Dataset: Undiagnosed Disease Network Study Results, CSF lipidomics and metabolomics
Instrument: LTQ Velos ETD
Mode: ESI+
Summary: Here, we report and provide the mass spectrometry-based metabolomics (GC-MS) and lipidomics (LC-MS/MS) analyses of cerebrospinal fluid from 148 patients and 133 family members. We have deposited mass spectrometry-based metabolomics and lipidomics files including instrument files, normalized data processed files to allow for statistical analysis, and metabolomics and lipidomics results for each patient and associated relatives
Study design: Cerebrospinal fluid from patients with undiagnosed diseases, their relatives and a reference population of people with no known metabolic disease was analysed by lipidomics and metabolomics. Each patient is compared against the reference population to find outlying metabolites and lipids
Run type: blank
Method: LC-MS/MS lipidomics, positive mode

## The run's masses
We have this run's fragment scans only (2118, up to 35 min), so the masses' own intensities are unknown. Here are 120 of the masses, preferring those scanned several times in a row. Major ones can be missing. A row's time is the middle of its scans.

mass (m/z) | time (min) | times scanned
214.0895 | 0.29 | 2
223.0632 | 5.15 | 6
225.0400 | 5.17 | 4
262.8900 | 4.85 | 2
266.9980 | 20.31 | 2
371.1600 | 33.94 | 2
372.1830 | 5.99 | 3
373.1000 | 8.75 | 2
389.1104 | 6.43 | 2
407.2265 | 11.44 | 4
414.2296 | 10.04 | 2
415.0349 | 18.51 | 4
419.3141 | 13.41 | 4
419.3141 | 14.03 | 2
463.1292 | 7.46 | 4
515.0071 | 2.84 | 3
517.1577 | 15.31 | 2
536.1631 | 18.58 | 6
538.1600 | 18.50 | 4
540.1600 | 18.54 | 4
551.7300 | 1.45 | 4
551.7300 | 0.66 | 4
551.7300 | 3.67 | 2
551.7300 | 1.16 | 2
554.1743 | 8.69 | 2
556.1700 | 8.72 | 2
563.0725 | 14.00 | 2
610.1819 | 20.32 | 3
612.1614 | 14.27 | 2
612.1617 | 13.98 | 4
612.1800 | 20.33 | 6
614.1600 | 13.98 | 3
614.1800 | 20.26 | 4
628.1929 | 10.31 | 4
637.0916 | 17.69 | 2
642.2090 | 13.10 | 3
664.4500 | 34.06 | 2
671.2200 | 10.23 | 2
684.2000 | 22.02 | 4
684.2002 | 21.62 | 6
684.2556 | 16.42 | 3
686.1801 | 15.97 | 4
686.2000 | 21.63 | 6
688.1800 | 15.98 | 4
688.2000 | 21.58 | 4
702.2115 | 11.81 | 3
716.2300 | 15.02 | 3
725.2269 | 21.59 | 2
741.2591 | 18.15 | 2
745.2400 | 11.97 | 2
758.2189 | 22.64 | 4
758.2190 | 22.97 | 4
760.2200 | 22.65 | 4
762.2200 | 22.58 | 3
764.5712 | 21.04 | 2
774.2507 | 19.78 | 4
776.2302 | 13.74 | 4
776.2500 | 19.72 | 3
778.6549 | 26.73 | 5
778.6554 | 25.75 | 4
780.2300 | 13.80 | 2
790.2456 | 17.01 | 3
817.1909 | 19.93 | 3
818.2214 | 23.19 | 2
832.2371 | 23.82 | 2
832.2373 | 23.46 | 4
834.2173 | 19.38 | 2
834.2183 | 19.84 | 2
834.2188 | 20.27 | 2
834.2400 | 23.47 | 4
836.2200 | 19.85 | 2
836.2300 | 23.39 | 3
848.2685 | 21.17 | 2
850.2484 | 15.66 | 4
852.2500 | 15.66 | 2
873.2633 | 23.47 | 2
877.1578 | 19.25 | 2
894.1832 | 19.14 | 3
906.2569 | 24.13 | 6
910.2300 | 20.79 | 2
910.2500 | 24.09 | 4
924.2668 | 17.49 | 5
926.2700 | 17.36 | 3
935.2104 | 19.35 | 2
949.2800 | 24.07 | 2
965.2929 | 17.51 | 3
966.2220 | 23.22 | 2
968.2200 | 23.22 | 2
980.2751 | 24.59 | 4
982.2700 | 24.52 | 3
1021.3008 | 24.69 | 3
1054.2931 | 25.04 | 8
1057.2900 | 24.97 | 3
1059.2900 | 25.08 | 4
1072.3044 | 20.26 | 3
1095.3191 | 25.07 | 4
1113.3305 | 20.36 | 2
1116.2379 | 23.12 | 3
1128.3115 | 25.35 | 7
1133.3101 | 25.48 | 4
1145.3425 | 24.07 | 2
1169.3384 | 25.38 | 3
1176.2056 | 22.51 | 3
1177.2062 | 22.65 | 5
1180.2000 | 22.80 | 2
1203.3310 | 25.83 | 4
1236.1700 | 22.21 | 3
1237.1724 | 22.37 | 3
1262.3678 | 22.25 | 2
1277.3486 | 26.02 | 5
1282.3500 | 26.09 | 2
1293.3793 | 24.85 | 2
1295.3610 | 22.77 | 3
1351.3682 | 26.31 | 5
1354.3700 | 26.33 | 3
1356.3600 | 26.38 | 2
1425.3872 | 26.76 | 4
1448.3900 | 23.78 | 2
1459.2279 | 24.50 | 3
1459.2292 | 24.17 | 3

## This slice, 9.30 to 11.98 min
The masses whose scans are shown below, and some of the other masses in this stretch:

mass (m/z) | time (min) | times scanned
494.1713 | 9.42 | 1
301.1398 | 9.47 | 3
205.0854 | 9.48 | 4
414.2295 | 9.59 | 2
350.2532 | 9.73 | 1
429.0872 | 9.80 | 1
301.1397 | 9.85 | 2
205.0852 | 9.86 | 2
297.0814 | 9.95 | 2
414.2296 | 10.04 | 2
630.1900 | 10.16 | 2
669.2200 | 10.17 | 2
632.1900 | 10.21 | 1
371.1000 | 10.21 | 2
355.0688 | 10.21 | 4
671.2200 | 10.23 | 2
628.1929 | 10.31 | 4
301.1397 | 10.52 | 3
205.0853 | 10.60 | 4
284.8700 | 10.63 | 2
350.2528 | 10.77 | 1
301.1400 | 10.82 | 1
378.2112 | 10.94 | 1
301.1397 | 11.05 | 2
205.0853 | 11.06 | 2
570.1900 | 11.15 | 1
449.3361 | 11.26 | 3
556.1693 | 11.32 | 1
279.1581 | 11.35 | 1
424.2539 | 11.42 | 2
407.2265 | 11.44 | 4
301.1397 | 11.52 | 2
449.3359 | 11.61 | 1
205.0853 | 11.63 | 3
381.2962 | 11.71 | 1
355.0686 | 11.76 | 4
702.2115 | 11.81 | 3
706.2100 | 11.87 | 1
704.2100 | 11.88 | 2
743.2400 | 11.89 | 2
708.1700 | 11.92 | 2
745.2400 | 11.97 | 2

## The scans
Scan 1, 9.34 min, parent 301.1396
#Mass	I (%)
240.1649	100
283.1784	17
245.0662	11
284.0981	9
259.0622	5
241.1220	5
Ion formula C16H22NaO4+; adduct and structure open. Another ion of the same compound would help confirm this.

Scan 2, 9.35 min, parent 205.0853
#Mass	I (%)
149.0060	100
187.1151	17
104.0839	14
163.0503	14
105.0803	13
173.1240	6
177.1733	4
Tentative composition C12H13O3+. This scan alone may not settle the call. Some main peaks are unassigned, so the spectrum may be mixed.

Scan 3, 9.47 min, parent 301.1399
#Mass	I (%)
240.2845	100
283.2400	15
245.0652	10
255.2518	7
Tentative composition C16H22NaO4+. Another ion of the same compound would help confirm this.

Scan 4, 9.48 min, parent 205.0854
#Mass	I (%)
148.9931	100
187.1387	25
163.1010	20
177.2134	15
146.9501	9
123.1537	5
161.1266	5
Tentative composition C12H13O3+. This scan alone may not settle the call. Some main peaks are unassigned, so the spectrum may be mixed.

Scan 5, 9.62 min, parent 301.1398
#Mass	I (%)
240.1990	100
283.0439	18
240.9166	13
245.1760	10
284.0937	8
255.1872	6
Tentative composition C16H22NaO4+. Another ion of the same compound would help confirm this.

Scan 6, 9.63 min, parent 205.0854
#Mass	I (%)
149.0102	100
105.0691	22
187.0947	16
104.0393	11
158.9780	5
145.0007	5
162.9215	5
Ion formula C12H13O3+; adduct and structure open. This scan alone may not settle the call. Some main peaks are unassigned, so the spectrum may be mixed.

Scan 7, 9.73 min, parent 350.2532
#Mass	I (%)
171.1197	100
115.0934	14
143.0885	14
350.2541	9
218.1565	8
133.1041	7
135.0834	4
Ranked ion formulas (unconfirmed): C21H36NOS+ 0.59. Top candidate: [M+H]+ of C21H35NOS. Under C21H36NOS+: assigned ions: 218.1565 C11H24NOS+, 171.1197 C10H19S+, 143.0885 C8H15S+, 135.0834 C6H15OS+, 133.1041 C7H17S+. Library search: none.

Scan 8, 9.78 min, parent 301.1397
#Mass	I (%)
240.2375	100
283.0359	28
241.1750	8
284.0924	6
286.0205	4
Ion formula C16H22NaO4+; adduct and structure open. Another ion of the same compound would help confirm this.

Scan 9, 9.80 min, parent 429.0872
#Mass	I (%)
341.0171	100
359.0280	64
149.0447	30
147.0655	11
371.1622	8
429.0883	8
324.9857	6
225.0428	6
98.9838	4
Reads as siloxane background ion. (p = 0.95)

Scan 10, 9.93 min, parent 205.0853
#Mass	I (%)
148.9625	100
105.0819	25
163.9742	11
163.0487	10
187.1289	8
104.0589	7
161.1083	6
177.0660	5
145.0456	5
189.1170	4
Tentative composition C12H13O3+. This scan alone may not settle the call. Some main peaks are unassigned, so the spectrum may be mixed.

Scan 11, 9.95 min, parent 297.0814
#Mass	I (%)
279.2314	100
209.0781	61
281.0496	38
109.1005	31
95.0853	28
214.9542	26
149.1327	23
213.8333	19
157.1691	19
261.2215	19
Small ions: 95.0853 C7H11+. No formula scored well. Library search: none.

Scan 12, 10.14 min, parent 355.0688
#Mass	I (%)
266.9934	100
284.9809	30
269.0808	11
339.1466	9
Reads as siloxane background ion. This scan alone may not settle the call. (p = 0.93)

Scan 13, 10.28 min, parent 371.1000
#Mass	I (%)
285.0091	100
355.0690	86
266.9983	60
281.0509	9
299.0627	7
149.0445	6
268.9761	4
Reads as siloxane background ion. This scan alone may not settle the call. (p = 0.90)

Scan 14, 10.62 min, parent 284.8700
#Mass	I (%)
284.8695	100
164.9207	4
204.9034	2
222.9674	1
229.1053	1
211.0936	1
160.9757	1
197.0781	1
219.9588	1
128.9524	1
Reads as inorganic or metal-containing ion. (p = 0.80)

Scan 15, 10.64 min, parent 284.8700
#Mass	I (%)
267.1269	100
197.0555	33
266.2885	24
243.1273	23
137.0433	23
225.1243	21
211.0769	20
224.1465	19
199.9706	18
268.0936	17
Reads as inorganic or metal-containing ion. This scan alone may not settle the call. (p = 0.78)

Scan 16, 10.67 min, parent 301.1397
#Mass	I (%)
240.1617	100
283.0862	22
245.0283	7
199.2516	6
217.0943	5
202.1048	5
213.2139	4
Tentative composition C16H22NaO4+. Another ion of the same compound would help confirm this.

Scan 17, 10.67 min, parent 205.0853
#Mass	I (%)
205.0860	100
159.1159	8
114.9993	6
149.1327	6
Tentative composition C12H13O3+. This scan alone may not settle the call.

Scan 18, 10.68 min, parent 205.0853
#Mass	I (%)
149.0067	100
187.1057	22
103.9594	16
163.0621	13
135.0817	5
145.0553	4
Tentative composition C12H13O3+. This scan alone may not settle the call. Some main peaks are unassigned, so the spectrum may be mixed.

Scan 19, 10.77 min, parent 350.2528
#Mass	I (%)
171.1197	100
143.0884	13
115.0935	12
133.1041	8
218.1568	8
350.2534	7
Ranked ion formulas (unconfirmed): C21H36NOS+ 0.61. Top candidate: [M+H]+ of C21H35NOS. Under C21H36NOS+: fragment formulas: 218.1568 C11H24NOS+, 171.1197 C10H19S+, 143.0884 C8H15S+, 133.1041 C7H17S+. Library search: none.

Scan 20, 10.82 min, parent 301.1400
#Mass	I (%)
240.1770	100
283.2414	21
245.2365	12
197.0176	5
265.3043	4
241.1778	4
Ion formula C16H22NaO4+; adduct and structure open. Another ion of the same compound would help confirm this.

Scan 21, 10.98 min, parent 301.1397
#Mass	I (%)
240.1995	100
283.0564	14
Ion formula C16H22NaO4+; adduct and structure open. Another ion of the same compound would help confirm this.

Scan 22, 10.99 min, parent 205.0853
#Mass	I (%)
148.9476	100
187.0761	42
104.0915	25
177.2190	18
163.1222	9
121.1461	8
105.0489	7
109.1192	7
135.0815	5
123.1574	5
Tentative composition C12H13O3+. This scan alone may not settle the call. Some main peaks are unassigned, so the spectrum may be mixed.

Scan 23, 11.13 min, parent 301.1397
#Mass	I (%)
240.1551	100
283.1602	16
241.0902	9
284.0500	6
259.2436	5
Ion formula C16H22NaO4+; adduct and structure open. Another ion of the same compound would help confirm this.

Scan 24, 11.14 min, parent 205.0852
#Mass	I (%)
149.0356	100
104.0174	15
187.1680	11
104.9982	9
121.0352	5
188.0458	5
Tentative composition C12H13O3+. This scan alone may not settle the call. Some main peaks are unassigned, so the spectrum may be mixed.

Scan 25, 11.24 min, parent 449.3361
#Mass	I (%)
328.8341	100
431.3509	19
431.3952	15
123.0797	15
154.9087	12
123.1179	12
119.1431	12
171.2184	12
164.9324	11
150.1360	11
Tentative composition C26H45N2O4+. This scan alone may not settle the call. Some main peaks are unassigned, so the spectrum may be mixed.

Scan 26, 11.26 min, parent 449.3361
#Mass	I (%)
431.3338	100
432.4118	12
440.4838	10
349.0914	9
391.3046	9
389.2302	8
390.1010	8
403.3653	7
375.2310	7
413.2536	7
Tentative composition C26H45N2O4+. This scan alone may not settle the call. Some main peaks are unassigned, so the spectrum may be mixed.

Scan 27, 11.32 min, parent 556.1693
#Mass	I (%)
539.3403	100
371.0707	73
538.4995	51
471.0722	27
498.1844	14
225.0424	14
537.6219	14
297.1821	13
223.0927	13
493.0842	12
Reads as siloxane background ion. This scan alone may not settle the call. (p = 0.86)

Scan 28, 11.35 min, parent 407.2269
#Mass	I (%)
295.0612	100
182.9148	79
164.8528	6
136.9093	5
Ion formula C20H39O4S2+; adduct and structure open. This scan alone may not settle the call. Some main peaks are unassigned, so the spectrum may be mixed.

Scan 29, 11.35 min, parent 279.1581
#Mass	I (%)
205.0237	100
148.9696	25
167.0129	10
Ion formula C16H23O4+; adduct and structure open. This scan alone may not settle the call. Some main peaks are unassigned, so the spectrum may be mixed.

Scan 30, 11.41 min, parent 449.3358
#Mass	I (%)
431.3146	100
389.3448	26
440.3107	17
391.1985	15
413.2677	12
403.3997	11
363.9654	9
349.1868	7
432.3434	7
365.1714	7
Tentative composition C26H45N2O4+. This scan alone may not settle the call. Some main peaks are unassigned, so the spectrum may be mixed.

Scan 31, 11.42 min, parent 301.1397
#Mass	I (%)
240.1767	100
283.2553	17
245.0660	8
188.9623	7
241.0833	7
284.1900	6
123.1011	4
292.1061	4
Ion formula C16H22NaO4+; adduct and structure open. Another ion of the same compound would help confirm this.

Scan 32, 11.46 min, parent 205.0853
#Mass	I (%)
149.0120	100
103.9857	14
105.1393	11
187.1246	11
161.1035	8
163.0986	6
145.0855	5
Tentative composition C12H13O3+. This scan alone may not settle the call. Some main peaks are unassigned, so the spectrum may be mixed.

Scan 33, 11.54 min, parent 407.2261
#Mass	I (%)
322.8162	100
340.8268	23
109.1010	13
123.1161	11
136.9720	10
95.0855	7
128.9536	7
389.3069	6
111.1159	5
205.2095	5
Small ions: 109.1010 C8H13+, 95.0855 C7H11+. No formula scored well. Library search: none.

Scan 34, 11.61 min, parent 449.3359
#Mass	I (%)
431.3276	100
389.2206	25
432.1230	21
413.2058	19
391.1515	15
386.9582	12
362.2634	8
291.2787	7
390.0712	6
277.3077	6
Tentative composition C26H45N2O4+. (p = 0.60).
Peak assignments:
- 291.2787: C19H35N2+
- 431.3276: C26H43N2O3+

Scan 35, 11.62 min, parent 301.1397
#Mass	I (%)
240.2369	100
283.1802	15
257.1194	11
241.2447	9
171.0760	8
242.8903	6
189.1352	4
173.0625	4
Ion formula C16H22NaO4+; adduct and structure open. Another ion of the same compound would help confirm this.

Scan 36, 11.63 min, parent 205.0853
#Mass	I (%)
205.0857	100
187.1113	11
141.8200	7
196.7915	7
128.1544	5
Tentative composition C12H13O3+. This scan alone may not settle the call.

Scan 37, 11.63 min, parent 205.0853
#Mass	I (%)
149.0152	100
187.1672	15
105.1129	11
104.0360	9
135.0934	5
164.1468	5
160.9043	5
Tentative composition C12H13O3+. This scan alone may not settle the call. Some main peaks are unassigned, so the spectrum may be mixed.

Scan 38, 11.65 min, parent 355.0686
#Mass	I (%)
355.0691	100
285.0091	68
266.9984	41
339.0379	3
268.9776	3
Reads as siloxane background ion. (p = 0.95)

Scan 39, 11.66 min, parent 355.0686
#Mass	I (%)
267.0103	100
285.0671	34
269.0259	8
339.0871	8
Reads as siloxane background ion. This scan alone may not settle the call. (p = 0.93)

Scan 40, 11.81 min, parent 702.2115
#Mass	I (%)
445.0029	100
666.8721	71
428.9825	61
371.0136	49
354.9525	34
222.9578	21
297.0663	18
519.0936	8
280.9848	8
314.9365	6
Reads as siloxane background ion. This scan alone may not settle the call. (p = 0.93)

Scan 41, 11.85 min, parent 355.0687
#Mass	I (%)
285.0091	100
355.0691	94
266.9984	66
Reads as siloxane background ion. (p = 0.95)

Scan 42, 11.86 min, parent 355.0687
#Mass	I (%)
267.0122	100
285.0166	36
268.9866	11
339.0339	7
Reads as siloxane background ion. This scan alone may not settle the call. (p = 0.93)

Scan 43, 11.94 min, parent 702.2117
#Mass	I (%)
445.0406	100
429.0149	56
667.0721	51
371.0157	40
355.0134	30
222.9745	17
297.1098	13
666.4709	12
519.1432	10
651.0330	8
Reads as siloxane background ion. This scan alone may not settle the call. (p = 0.93)

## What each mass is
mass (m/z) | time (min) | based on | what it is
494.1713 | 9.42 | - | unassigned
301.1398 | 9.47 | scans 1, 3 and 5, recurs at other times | probably C16H22NaO4+ (perhaps background, or a peak's tail)
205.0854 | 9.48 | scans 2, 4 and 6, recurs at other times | tentatively C12H13O3+ (the spectrum may be mixed) (perhaps background, or a peak's tail)
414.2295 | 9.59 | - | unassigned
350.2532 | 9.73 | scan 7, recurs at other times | unassigned (perhaps background, or a peak's tail)
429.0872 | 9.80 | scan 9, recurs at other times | probably a siloxane background ion (perhaps background, or a peak's tail)
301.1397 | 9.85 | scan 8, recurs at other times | probably C16H22NaO4+ (perhaps background, or a peak's tail)
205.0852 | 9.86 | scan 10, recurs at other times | tentatively C12H13O3+ (the spectrum may be mixed) (perhaps background, or a peak's tail)
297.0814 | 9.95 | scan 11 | unassigned
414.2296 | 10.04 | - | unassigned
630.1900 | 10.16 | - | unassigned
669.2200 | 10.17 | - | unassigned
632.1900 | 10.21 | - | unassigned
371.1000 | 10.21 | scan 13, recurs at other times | probably a siloxane background ion (perhaps background, or a peak's tail)
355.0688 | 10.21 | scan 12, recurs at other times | probably a siloxane background ion (perhaps background, or a peak's tail)
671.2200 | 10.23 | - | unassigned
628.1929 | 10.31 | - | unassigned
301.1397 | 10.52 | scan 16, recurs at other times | tentatively C16H22NaO4+ (perhaps background, or a peak's tail)
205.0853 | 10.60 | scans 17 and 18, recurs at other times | tentatively C12H13O3+ (perhaps background, or a peak's tail)
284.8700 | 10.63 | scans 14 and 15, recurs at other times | probably an inorganic or metal-containing ion (perhaps background, or a peak's tail)
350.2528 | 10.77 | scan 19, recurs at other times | unassigned (perhaps background, or a peak's tail)
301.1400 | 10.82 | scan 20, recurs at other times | probably C16H22NaO4+ (perhaps background, or a peak's tail)
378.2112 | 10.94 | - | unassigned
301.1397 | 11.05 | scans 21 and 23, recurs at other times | probably C16H22NaO4+ (perhaps background, or a peak's tail)
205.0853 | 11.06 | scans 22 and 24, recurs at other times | tentatively C12H13O3+ (the spectrum may be mixed) (perhaps background, or a peak's tail)
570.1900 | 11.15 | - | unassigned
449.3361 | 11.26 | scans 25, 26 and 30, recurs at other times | tentatively C26H45N2O4+ (the spectrum may be mixed) (perhaps background, or a peak's tail)
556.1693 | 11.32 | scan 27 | probably a siloxane background ion
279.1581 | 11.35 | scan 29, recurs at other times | probably C16H23O4+ (the spectrum may be mixed) (perhaps background, or a peak's tail)
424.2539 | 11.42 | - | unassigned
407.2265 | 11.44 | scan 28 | probably C20H39O4S2+ (the spectrum may be mixed)
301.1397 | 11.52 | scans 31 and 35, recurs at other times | probably C16H22NaO4+ (perhaps background, or a peak's tail)
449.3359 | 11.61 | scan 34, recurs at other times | tentatively C26H45N2O4+ (perhaps background, or a peak's tail)
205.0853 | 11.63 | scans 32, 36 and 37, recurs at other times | tentatively C12H13O3+ (the spectrum may be mixed) (perhaps background, or a peak's tail)
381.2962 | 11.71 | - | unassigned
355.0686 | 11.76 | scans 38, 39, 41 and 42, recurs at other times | probably a siloxane background ion (perhaps background, or a peak's tail)
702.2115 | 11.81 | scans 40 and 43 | probably a siloxane background ion
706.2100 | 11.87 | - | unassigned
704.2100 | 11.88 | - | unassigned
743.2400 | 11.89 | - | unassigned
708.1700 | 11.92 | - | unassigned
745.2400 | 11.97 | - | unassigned